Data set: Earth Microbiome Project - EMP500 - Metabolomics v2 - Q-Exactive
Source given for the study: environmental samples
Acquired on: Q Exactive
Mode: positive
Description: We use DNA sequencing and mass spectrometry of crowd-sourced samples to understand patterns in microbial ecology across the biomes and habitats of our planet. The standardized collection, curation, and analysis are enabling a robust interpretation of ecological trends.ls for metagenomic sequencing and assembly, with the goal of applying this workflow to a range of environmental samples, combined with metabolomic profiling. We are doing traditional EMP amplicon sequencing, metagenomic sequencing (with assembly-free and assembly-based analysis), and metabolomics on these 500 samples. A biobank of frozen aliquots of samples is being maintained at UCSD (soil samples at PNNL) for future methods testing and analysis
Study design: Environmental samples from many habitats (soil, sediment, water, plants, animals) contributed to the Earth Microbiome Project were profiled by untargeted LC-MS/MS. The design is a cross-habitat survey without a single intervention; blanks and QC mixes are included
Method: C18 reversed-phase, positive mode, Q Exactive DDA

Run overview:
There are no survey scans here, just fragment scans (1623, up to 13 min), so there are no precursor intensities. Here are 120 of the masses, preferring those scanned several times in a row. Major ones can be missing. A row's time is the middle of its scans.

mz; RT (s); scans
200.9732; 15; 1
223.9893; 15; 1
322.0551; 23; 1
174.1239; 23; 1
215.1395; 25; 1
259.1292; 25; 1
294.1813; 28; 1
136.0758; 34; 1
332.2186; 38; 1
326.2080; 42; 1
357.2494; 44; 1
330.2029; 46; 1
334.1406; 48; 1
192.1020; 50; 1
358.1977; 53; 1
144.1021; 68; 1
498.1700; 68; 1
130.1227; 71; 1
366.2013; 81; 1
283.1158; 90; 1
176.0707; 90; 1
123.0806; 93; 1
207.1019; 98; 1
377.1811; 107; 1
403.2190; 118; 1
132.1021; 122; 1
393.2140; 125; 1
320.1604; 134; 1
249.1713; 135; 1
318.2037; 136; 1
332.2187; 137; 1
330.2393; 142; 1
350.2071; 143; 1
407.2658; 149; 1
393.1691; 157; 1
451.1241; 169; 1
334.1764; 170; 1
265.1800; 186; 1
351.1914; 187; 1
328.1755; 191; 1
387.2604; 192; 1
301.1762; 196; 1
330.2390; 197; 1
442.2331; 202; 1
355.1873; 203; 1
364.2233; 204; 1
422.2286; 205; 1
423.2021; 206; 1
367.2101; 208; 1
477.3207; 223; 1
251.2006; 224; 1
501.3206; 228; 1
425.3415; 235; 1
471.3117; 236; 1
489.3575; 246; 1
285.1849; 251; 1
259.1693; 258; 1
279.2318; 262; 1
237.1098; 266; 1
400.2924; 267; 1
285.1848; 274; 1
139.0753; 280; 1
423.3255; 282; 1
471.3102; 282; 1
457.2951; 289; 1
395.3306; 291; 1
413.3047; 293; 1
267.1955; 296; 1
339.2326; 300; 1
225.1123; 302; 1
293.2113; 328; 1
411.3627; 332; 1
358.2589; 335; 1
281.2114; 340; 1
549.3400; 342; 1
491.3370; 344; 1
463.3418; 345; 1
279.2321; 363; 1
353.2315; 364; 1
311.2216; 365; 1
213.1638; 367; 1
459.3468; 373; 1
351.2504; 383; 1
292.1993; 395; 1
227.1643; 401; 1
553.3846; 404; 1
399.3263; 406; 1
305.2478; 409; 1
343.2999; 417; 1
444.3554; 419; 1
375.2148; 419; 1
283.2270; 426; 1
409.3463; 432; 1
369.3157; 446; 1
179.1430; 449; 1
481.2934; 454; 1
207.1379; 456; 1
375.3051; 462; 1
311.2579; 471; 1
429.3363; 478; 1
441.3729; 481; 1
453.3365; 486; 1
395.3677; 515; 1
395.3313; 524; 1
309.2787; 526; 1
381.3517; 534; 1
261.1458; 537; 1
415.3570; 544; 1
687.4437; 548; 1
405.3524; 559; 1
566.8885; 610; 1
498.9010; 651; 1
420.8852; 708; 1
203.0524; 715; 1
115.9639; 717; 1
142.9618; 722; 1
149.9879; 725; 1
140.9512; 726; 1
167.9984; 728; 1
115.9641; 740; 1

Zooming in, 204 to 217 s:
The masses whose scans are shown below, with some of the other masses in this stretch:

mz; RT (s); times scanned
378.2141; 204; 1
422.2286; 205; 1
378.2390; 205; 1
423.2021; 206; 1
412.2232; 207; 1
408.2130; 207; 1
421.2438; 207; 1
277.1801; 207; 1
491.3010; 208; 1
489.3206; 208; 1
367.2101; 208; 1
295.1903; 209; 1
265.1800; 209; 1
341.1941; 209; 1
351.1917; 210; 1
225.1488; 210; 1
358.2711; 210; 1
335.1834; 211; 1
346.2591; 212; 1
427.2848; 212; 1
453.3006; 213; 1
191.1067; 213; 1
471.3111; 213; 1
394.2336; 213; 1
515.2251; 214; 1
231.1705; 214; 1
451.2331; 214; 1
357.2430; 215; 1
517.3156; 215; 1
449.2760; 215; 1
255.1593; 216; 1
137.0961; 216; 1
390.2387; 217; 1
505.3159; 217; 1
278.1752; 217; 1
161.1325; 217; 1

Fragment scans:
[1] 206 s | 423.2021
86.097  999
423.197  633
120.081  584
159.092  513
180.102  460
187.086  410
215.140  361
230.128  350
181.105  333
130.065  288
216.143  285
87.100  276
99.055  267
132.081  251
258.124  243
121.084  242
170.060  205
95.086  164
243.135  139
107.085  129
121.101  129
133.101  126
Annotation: By mass alone: 159.092 C10H11N2+, 132.081 C9H10N+, 130.065 C9H8N+, 120.081 C8H10N+, 107.085 C8H11+, 99.055 C4H7N2O+, 95.086 C7H11+, 86.097 C5H12N+. No formula scored well. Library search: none.

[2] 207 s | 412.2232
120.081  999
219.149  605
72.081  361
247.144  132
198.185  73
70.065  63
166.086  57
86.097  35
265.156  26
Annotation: Ion C23H30N3O4+, likely [M+H]+ of C23H29N3O4; structure open. (p = 0.99).
Peak assignments:
m/z 247.144 C14H19N2O2+
m/z 219.149 C13H19N2O+
m/z 198.185 C12H24NO+
m/z 166.086 C9H12NO2+
m/z 120.081 C8H10N+
m/z 72.081 C4H10N+
m/z 70.065 C4H8N+

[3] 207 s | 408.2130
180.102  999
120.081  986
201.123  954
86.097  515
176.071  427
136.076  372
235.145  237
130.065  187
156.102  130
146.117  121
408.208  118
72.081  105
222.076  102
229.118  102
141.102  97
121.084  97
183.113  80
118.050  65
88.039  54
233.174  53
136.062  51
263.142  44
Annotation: Ion C20H30N3O6+, likely [M+H]+ of C20H29N3O6; structure open. (p = 0.95).
Peak assignments:
m/z 229.118 C10H17N2O4+
m/z 222.076 C11H12NO4+
m/z 201.123 C9H17N2O3+
m/z 183.113 C9H15N2O2+
m/z 180.102 C10H14NO2+
m/z 176.071 C10H10NO2+
m/z 156.102 C8H14NO2+
m/z 146.117 C7H16NO2+
m/z 141.102 C7H13N2O+
m/z 136.076 C8H10NO+
m/z 130.065 C9H8N+
m/z 120.081 C8H10N+
m/z 118.050 C4H8NO3+
m/z 88.039 C3H6NO2+
m/z 86.097 C5H12N+
m/z 72.081 C4H10N+

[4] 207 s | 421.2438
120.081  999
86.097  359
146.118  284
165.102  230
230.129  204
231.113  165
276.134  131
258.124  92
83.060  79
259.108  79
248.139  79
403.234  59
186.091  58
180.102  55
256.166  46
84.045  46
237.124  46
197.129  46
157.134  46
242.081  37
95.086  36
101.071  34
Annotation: Ion C21H33N4O5+, likely [M+H]+ of C21H32N4O5; structure open. (p = 0.98).
Peak assignments:
m/z 403.234 C21H31N4O4+
m/z 276.134 C14H18N3O3+
m/z 259.108 C14H15N2O3+
m/z 258.124 C14H16N3O2+
m/z 256.166 C12H22N3O3+
m/z 248.139 C13H18N3O2+
m/z 237.124 C12H17N2O3+
m/z 231.113 C13H15N2O2+
m/z 230.129 C13H16N3O+
m/z 197.129 C10H17N2O2+
m/z 186.091 C12H12NO+
m/z 180.102 C10H14NO2+
m/z 165.102 C9H13N2O+
m/z 157.134 C8H17N2O+
m/z 146.118 C7H16NO2+
m/z 120.081 C8H10N+
m/z 86.097 C5H12N+
m/z 84.045 C4H6NO+
m/z 83.060 C4H7N2+
Structure candidates for C21H32N4O5 [M+H]+, most likely first:
COC(=O)C(CC(C)C)NC(=O)C(Cc1ccccc1)NC(=O)C(N)CCC(N)=O (in silico) 12%
CCC(C)C(NC(=O)C(Cc1ccccc1)NC(=O)C(N)CCC(N)=O)C(=O)OC (in silico) 5%
other 83%

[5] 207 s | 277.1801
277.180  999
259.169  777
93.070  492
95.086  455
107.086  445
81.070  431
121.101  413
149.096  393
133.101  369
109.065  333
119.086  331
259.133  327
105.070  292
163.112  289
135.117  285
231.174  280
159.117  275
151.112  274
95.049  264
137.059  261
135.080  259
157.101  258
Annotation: Composition C17H25O3+; not identified further. (p = 1.00).
Peak assignments:
m/z 277.180 precursor
m/z 259.169 C17H23O2+
m/z 231.174 C16H23O+
m/z 163.112 C11H15O+
m/z 157.101 C12H13+
m/z 151.112 C10H15O+
m/z 149.096 C10H13O+
m/z 137.059 C8H9O2+
m/z 135.080 C9H11O+
m/z 119.086 C9H11+
m/z 109.065 C7H9O+
m/z 107.086 C8H11+
m/z 105.070 C8H9+
m/z 95.086 C7H11+
m/z 95.049 C6H7O+
m/z 93.070 C7H9+
m/z 81.070 C6H9+

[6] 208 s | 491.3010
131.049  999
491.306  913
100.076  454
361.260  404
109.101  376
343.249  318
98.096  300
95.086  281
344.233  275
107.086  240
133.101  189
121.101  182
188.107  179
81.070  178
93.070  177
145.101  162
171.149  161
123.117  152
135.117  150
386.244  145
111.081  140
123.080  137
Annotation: By mass alone: 123.117 C9H15+, 123.080 C8H11O+, 111.081 C7H11O+, 109.101 C8H13+, 107.086 C8H11+, 100.076 C5H10NO+, 98.096 C6H12N+, 95.086 C7H11+, 93.070 C7H9+, 81.070 C6H9+. No formula scored well. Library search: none.

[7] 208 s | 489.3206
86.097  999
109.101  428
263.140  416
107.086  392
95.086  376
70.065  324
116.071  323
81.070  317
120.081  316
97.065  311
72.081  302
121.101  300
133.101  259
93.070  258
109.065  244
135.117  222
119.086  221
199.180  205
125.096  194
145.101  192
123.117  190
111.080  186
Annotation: By mass alone: 125.096 C8H13O+, 123.117 C9H15+, 120.081 C8H10N+, 119.086 C9H11+, 116.071 C5H10NO2+, 111.080 C7H11O+, 109.101 C8H13+, 109.065 C7H9O+, 107.086 C8H11+, 97.065 C6H9O+, 95.086 C7H11+, 93.070 C7H9+, 86.097 C5H12N+, 81.070 C6H9+, 72.081 C4H10N+, 70.065 C4H8N+. No formula scored well. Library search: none.

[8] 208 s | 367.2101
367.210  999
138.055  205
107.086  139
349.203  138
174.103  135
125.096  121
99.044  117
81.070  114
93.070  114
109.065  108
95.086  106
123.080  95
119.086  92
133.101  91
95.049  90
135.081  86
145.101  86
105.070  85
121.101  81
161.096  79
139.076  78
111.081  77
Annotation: Ion formula probably C20H31O6+. A better scan would help confirm this. (p = 0.79).
Peak assignments:
m/z 367.210 precursor
m/z 161.096 C11H13O+
m/z 139.076 C8H11O2+
m/z 135.081 C9H11O+
m/z 125.096 C8H13O+
m/z 123.080 C8H11O+
m/z 119.086 C9H11+
m/z 111.081 C7H11O+
m/z 109.065 C7H9O+
m/z 107.086 C8H11+
m/z 105.070 C8H9+
m/z 99.044 C5H7O2+
m/z 95.086 C7H11+
m/z 95.049 C6H7O+
m/z 93.070 C7H9+
m/z 81.070 C6H9+

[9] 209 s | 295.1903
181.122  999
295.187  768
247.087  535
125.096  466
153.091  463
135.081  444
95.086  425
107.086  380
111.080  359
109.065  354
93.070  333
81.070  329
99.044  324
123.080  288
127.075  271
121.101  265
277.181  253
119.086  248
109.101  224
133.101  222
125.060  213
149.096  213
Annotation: Precursor loses H2O to 277.181. By mass alone: 149.096 C10H13O+, 135.081 C9H11O+, 127.075 C7H11O2+, 125.096 C8H13O+, 125.060 C7H9O2+, 123.080 C8H11O+, 119.086 C9H11+, 111.080 C7H11O+, 109.101 C8H13+, 109.065 C7H9O+, 107.086 C8H11+, 99.044 C5H7O2+, 95.086 C7H11+, 93.070 C7H9+, 81.070 C6H9+. No formula scored well. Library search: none.

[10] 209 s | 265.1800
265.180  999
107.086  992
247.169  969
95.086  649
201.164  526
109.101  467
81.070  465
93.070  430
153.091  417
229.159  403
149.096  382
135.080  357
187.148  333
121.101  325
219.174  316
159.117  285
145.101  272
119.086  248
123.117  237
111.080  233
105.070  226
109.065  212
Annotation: Composition C16H25O3+; not identified further. (p = 1.00).
Peak assignments:
m/z 265.180 precursor
m/z 247.169 C16H23O2+
m/z 229.159 C16H21O+
m/z 219.174 C15H23O+
m/z 201.164 C15H21+
m/z 187.148 C14H19+
m/z 153.091 C9H13O2+
m/z 149.096 C10H13O+
m/z 135.080 C9H11O+
m/z 123.117 C9H15+
m/z 119.086 C9H11+
m/z 111.080 C7H11O+
m/z 109.101 C8H13+
m/z 109.065 C7H9O+
m/z 107.086 C8H11+
m/z 105.070 C8H9+
m/z 95.086 C7H11+
m/z 93.070 C7H9+
m/z 81.070 C6H9+

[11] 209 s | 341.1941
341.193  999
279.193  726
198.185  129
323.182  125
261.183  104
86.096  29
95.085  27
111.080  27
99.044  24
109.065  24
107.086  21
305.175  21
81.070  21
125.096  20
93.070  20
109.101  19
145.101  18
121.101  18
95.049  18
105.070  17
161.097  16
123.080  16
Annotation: Precursor loses H2O to 323.182. Ranked ion formulas (unconfirmed): C16H30NaO6+, score 0.10. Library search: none.

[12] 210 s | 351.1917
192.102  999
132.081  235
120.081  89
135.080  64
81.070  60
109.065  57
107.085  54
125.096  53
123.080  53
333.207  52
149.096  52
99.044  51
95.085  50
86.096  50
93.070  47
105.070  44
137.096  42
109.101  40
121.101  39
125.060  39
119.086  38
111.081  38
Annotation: Ion C18H27N2O5+, likely [M+H]+ of C18H26N2O5; structure open. (p = 0.78).
Peak assignments:
m/z 192.102 C11H14NO2+
m/z 149.096 C10H13O+
m/z 137.096 C9H13O+
m/z 135.080 C9H11O+
m/z 132.081 C9H10N+
m/z 125.096 C8H13O+
m/z 123.080 C8H11O+
m/z 120.081 C8H10N+
m/z 109.101 C8H13+
m/z 109.065 C7H9O+
m/z 107.085 C8H11+
m/z 105.070 C8H9+
m/z 99.044 C5H7O2+
m/z 95.085 C7H11+
m/z 93.070 C7H9+
m/z 86.096 C5H12N+
m/z 81.070 C6H9+
Structure candidates for C18H26N2O5 [M+H]+, most likely first:
CC(C)CC(NC(=O)C(Cc1ccccc1)NCCC(=O)O)C(=O)O 10%
other 90%

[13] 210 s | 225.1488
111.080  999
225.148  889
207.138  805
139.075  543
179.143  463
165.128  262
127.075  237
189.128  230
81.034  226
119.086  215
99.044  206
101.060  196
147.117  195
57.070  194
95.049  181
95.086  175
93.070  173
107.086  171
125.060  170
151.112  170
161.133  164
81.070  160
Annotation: Composition C13H21O3+; not identified further. (p = 1.00).
Peak assignments:
m/z 225.148 precursor
m/z 207.138 C13H19O2+
m/z 189.128 C13H17O+
m/z 179.143 C12H19O+
m/z 165.128 C11H17O+
m/z 161.133 C12H17+
m/z 151.112 C10H15O+
m/z 139.075 C8H11O2+
m/z 127.075 C7H11O2+
m/z 125.060 C7H9O2+
m/z 119.086 C9H11+
m/z 111.080 C7H11O+
m/z 107.086 C8H11+
m/z 101.060 C5H9O2+
m/z 99.044 C5H7O2+
m/z 95.086 C7H11+
m/z 95.049 C6H7O+
m/z 93.070 C7H9+
m/z 81.070 C6H9+
m/z 81.034 C5H5O+
m/z 57.070 C4H9+

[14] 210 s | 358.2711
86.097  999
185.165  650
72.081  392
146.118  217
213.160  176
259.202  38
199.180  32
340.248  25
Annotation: Ion C18H36N3O4+, likely [M+H]+ of C18H35N3O4; structure open. (p = 0.99). Class: Polypeptides.
Peak assignments:
m/z 213.160 C11H21N2O2+
m/z 185.165 C10H21N2O+
m/z 146.118 C7H16NO2+
m/z 86.097 C5H12N+
m/z 72.081 C4H10N+

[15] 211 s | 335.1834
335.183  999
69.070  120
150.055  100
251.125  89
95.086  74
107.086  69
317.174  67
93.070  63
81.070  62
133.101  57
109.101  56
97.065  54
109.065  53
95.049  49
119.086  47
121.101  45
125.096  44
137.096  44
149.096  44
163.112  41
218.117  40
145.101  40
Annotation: Composition C17H28NaO5+; not identified further. Another ion of the same compound would help confirm this. (p = 0.91).
Peak assignments:
m/z 335.183 precursor
m/z 251.125 C12H20NaO4+
m/z 163.112 C11H15O+
m/z 149.096 C10H13O+
m/z 137.096 C9H13O+
m/z 125.096 C8H13O+
m/z 119.086 C9H11+
m/z 109.101 C8H13+
m/z 109.065 C7H9O+
m/z 107.086 C8H11+
m/z 97.065 C6H9O+
m/z 95.086 C7H11+
m/z 95.049 C6H7O+
m/z 93.070 C7H9+
m/z 81.070 C6H9+
m/z 69.070 C5H9+

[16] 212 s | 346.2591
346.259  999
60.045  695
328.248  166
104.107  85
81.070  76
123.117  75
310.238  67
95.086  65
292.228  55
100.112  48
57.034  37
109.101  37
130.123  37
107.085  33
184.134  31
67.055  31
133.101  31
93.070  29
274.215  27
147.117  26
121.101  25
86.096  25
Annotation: Ion C18H36NO5+, likely [M+H]+ of C18H35NO5; structure open. (p = 0.92).
Peak assignments:
m/z 346.259 precursor
m/z 328.248 C18H34NO4+
m/z 310.238 C18H32NO3+
m/z 292.228 C18H30NO2+
m/z 184.134 C10H18NO2+
m/z 130.123 C7H16NO+
m/z 123.117 C9H15+
m/z 109.101 C8H13+
m/z 107.085 C8H11+
m/z 104.107 C5H14NO+
m/z 100.112 C6H14N+
m/z 95.086 C7H11+
m/z 93.070 C7H9+
m/z 81.070 C6H9+
m/z 67.055 C5H7+
m/z 60.045 C2H6NO+
m/z 57.034 C3H5O+

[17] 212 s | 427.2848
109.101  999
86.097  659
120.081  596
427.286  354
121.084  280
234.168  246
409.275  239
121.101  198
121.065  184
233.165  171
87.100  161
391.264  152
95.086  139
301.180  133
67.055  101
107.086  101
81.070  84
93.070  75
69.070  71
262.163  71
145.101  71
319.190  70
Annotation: Precursor loses H2O to 409.275, 2 H2O to 391.264. By mass alone: 121.065 C8H9O+, 120.081 C8H10N+, 109.101 C8H13+, 107.086 C8H11+, 95.086 C7H11+, 93.070 C7H9+, 86.097 C5H12N+, 81.070 C6H9+, 69.070 C5H9+, 67.055 C5H7+. No formula scored well. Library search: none.

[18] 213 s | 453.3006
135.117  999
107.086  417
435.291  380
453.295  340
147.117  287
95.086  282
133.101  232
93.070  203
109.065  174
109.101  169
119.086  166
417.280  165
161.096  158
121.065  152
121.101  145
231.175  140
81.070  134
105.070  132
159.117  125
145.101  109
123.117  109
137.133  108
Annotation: Composition C29H41O4+; not identified further. (p = 0.93).
Peak assignments:
m/z 417.280 C29H37O2+
m/z 231.175 C16H23O+
m/z 161.096 C11H13O+
m/z 137.133 C10H17+
m/z 123.117 C9H15+
m/z 121.065 C8H9O+
m/z 119.086 C9H11+
m/z 109.101 C8H13+
m/z 109.065 C7H9O+
m/z 107.086 C8H11+
m/z 105.070 C8H9+
m/z 95.086 C7H11+
m/z 93.070 C7H9+
m/z 81.070 C6H9+
Structure candidates, most likely first:
CC(C)(O)C=CC(=O)C(O)C1CCC2(C)C3CC=C4C(CC(O)C(O)C4(C)C)C3(C)C(=O)CC12C as [M+H-2H2O]+ 6%
CC1=CCC2CC(CC(C)(C)O2)OC(=O)C2C=C(C)C(C)C3OCC(=CC=CC(C)C1C)C23O as [M+H-H2O]+ 5%
Shimalactone A, CC=C(C)C(O)C1(C)C2C(C)=CC(C)=CC2(C)C1C(C)=CC1(C)C2OC(=O)C1(C)C(=O)C2C as [M+H]+ 4%
other 85%

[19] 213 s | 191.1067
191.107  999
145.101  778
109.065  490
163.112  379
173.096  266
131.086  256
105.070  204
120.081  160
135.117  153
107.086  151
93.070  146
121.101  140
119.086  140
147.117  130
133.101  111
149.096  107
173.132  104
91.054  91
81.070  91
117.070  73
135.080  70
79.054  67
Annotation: Level 4: C12H15O2+.
Peak assignments:
m/z 191.107 precursor
m/z 173.096 C12H13O+
m/z 163.112 C11H15O+
m/z 149.096 C10H13O+
m/z 135.080 C9H11O+
m/z 119.086 C9H11+
m/z 117.070 C9H9+
m/z 109.065 C7H9O+
m/z 107.086 C8H11+
m/z 105.070 C8H9+
m/z 93.070 C7H9+
m/z 91.054 C7H7+
m/z 81.070 C6H9+
m/z 79.054 C6H7+

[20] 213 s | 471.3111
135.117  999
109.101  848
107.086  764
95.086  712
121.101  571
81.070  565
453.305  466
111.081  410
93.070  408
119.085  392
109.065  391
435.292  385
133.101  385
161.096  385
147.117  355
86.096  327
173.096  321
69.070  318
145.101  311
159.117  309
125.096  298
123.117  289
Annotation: By mass alone: 125.096 C8H13O+, 123.117 C9H15+, 119.085 C9H11+, 111.081 C7H11O+, 109.101 C8H13+, 109.065 C7H9O+, 107.086 C8H11+, 95.086 C7H11+, 93.070 C7H9+, 86.096 C5H12N+, 81.070 C6H9+, 69.070 C5H9+. No formula scored well. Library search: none.

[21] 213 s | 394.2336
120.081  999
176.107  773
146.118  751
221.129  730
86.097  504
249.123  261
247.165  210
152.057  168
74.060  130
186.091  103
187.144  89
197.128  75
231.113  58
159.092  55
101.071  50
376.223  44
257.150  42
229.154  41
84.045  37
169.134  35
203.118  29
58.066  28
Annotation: Ion C20H32N3O5+, likely [M+H]+ of C20H31N3O5; structure open. (p = 1.00). Class: Polypeptides.
Peak assignments:
m/z 376.223 C20H30N3O4+
m/z 257.150 C12H21N2O4+
m/z 249.123 C13H17N2O3+
m/z 247.165 C11H23N2O4+
m/z 231.113 C13H15N2O2+
m/z 229.154 C11H21N2O3+
m/z 221.129 C12H17N2O2+
m/z 197.128 C10H17N2O2+
m/z 187.144 C9H19N2O2+
m/z 186.091 C12H12NO+
m/z 176.107 C11H14NO+
m/z 159.092 C10H11N2+
m/z 146.118 C7H16NO2+
m/z 120.081 C8H10N+
m/z 101.071 C4H9N2O+
m/z 86.097 C5H12N+
m/z 74.060 C3H8NO+
Structure candidates for C20H31N3O5 [M+H]+, most likely first:
COC(=O)C(CC(C)C)NC(=O)C(NC(=O)C(N)Cc1ccccc1)C(C)O (in silico) 9%
CCC(C)C(NC(=O)C(NC(=O)C(N)Cc1ccccc1)C(C)O)C(=O)OC (in silico) 5%
other 86%

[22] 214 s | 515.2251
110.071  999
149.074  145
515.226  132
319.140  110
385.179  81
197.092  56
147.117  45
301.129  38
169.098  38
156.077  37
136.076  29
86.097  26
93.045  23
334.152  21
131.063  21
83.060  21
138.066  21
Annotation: Ion formula probably C24H31N6O7+. (p = 0.61).
Peak assignments:
m/z 515.226 precursor
m/z 319.140 C15H19N4O4+
m/z 197.092 C9H13N2O3+
m/z 110.071 C5H8N3+

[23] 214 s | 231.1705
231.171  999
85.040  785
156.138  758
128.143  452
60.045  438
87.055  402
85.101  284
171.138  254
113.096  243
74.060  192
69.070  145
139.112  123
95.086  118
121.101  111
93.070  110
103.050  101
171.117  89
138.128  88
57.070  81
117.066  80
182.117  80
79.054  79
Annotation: Ion C11H23N2O3+, likely [M+H]+ of C11H22N2O3; structure open. (p = 0.77).
Peak assignments:
m/z 231.171 precursor
m/z 182.117 C10H16NO2+
m/z 171.138 C10H19O2+
m/z 156.138 C9H18NO+
m/z 139.112 C9H15O+
m/z 138.128 C9H16N+
m/z 128.143 C8H18N+
m/z 117.066 C4H9N2O2+
m/z 113.096 C7H13O+
m/z 103.050 C3H7N2O2+
m/z 95.086 C7H11+
m/z 93.070 C7H9+
m/z 87.055 C3H7N2O+
m/z 85.101 C6H13+
m/z 85.040 C3H5N2O+
m/z 79.054 C6H7+
m/z 74.060 C3H8NO+
m/z 69.070 C5H9+
m/z 60.045 C2H6NO+
m/z 57.070 C4H9+

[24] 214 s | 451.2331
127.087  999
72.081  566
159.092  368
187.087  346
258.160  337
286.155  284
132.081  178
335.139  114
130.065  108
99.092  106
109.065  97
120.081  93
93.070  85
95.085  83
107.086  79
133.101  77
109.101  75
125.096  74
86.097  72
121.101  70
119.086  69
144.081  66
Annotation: Tentatively CC(C)C(N)C(=O)NC(Cc1c[nH]c2ccccc12)C(=O)NC(Cc1ccccc1)C(=O)O or a related isomer (C25H30N4O4, [M+H]+). (p = 0.64). Class: Polypeptides.
Peak assignments:
m/z 335.139 C20H19N2O3+
m/z 286.155 C16H20N3O2+
m/z 258.160 C15H20N3O+
m/z 187.087 C11H11N2O+
m/z 159.092 C10H11N2+
m/z 144.081 C10H10N+
m/z 132.081 C9H10N+
m/z 130.065 C9H8N+
m/z 127.087 C6H11N2O+
m/z 125.096 C8H13O+
m/z 120.081 C8H10N+
m/z 119.086 C9H11+
m/z 109.101 C8H13+
m/z 109.065 C7H9O+
m/z 107.086 C8H11+
m/z 99.092 C5H11N2+
m/z 95.085 C7H11+
m/z 93.070 C7H9+
m/z 86.097 C5H12N+
m/z 72.081 C4H10N+

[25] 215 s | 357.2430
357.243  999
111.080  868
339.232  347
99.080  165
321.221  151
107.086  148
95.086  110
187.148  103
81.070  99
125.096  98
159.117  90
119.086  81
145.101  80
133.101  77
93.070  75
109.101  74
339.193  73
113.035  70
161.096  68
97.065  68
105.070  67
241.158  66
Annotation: Composition C23H33O3+; not identified further. (p = 0.99).
Peak assignments:
m/z 357.243 precursor
m/z 339.232 C23H31O2+
m/z 321.221 C23H29O+
m/z 241.158 C17H21O+
m/z 187.148 C14H19+
m/z 161.096 C11H13O+
m/z 125.096 C8H13O+
m/z 119.086 C9H11+
m/z 111.080 C7H11O+
m/z 109.101 C8H13+
m/z 107.086 C8H11+
m/z 105.070 C8H9+
m/z 99.080 C6H11O+
m/z 97.065 C6H9O+
m/z 95.086 C7H11+
m/z 93.070 C7H9+
m/z 81.070 C6H9+

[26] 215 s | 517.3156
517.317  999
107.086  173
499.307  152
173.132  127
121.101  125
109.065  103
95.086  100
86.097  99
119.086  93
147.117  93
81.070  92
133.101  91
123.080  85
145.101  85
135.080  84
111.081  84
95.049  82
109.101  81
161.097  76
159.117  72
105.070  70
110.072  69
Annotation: By mass alone: 173.132 C13H17+, 135.080 C9H11O+, 123.080 C8H11O+, 119.086 C9H11+, 111.081 C7H11O+, 110.072 C5H8N3+, 109.101 C8H13+, 109.065 C7H9O+, 107.086 C8H11+, 105.070 C8H9+, 95.086 C7H11+, 95.049 C6H7O+, 86.097 C5H12N+, 81.070 C6H9+. No formula scored well. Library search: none.

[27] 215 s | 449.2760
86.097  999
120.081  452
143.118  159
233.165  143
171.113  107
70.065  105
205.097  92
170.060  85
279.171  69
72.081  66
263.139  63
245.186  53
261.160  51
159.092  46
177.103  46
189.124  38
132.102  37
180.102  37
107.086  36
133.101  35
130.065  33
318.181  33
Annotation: Ion C23H37N4O5+, likely [M+H]+ of C23H36N4O5; structure open. (p = 0.94). Class: Polypeptides.
Peak assignments:
m/z 279.171 C15H23N2O3+
m/z 263.139 C14H19N2O3+
m/z 261.160 C15H21N2O2+
m/z 245.186 C12H25N2O3+
m/z 233.165 C14H21N2O+
m/z 205.097 C11H13N2O2+
m/z 177.103 C10H13N2O+
m/z 171.113 C8H15N2O2+
m/z 170.060 C11H8NO+
m/z 159.092 C10H11N2+
m/z 143.118 C7H15N2O+
m/z 120.081 C8H10N+
m/z 86.097 C5H12N+
m/z 72.081 C4H10N+
m/z 70.065 C4H8N+

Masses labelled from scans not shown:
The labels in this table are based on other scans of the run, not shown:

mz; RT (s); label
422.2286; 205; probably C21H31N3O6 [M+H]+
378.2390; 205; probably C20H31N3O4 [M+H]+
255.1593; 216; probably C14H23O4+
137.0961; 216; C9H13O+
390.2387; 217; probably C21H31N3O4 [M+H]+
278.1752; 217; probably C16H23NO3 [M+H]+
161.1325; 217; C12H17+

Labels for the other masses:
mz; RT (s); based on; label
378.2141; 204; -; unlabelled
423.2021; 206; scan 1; unlabelled
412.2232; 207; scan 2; probably C23H29N3O4 [M+H]+
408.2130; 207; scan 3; probably C20H29N3O6 [M+H]+
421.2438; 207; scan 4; probably C21H32N4O5 [M+H]+
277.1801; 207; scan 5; C17H25O3+
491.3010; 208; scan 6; unlabelled
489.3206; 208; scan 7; unlabelled
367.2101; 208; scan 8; tentatively C20H31O6+
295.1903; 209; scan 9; unlabelled
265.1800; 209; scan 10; C16H25O3+
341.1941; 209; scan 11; unlabelled
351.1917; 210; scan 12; probably C18H26N2O5 [M+H]+
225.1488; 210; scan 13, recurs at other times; C13H21O3+ (perhaps background, or a peak's tail)
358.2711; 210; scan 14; probably C18H35N3O4 [M+H]+
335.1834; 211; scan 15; probably C17H28NaO5+
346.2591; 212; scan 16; probably C18H35NO5 [M+H]+
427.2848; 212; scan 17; unlabelled
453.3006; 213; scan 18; C29H41O4+
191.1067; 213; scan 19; C12H15O2+
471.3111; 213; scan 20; unlabelled
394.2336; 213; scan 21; probably C20H31N3O5 [M+H]+
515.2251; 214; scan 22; tentatively C24H31N6O7+
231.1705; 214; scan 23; probably C11H22N2O3 [M+H]+
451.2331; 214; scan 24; tentatively CC(C)C(N)C(=O)NC(Cc1c[nH]c2ccccc12)C(=O)NC(Cc1ccccc1)C(=O)O or an isomer, C25H30N4O4 [M+H]+
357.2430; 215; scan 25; C23H33O3+
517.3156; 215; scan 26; unlabelled
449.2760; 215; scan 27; probably C23H36N4O5 [M+H]+
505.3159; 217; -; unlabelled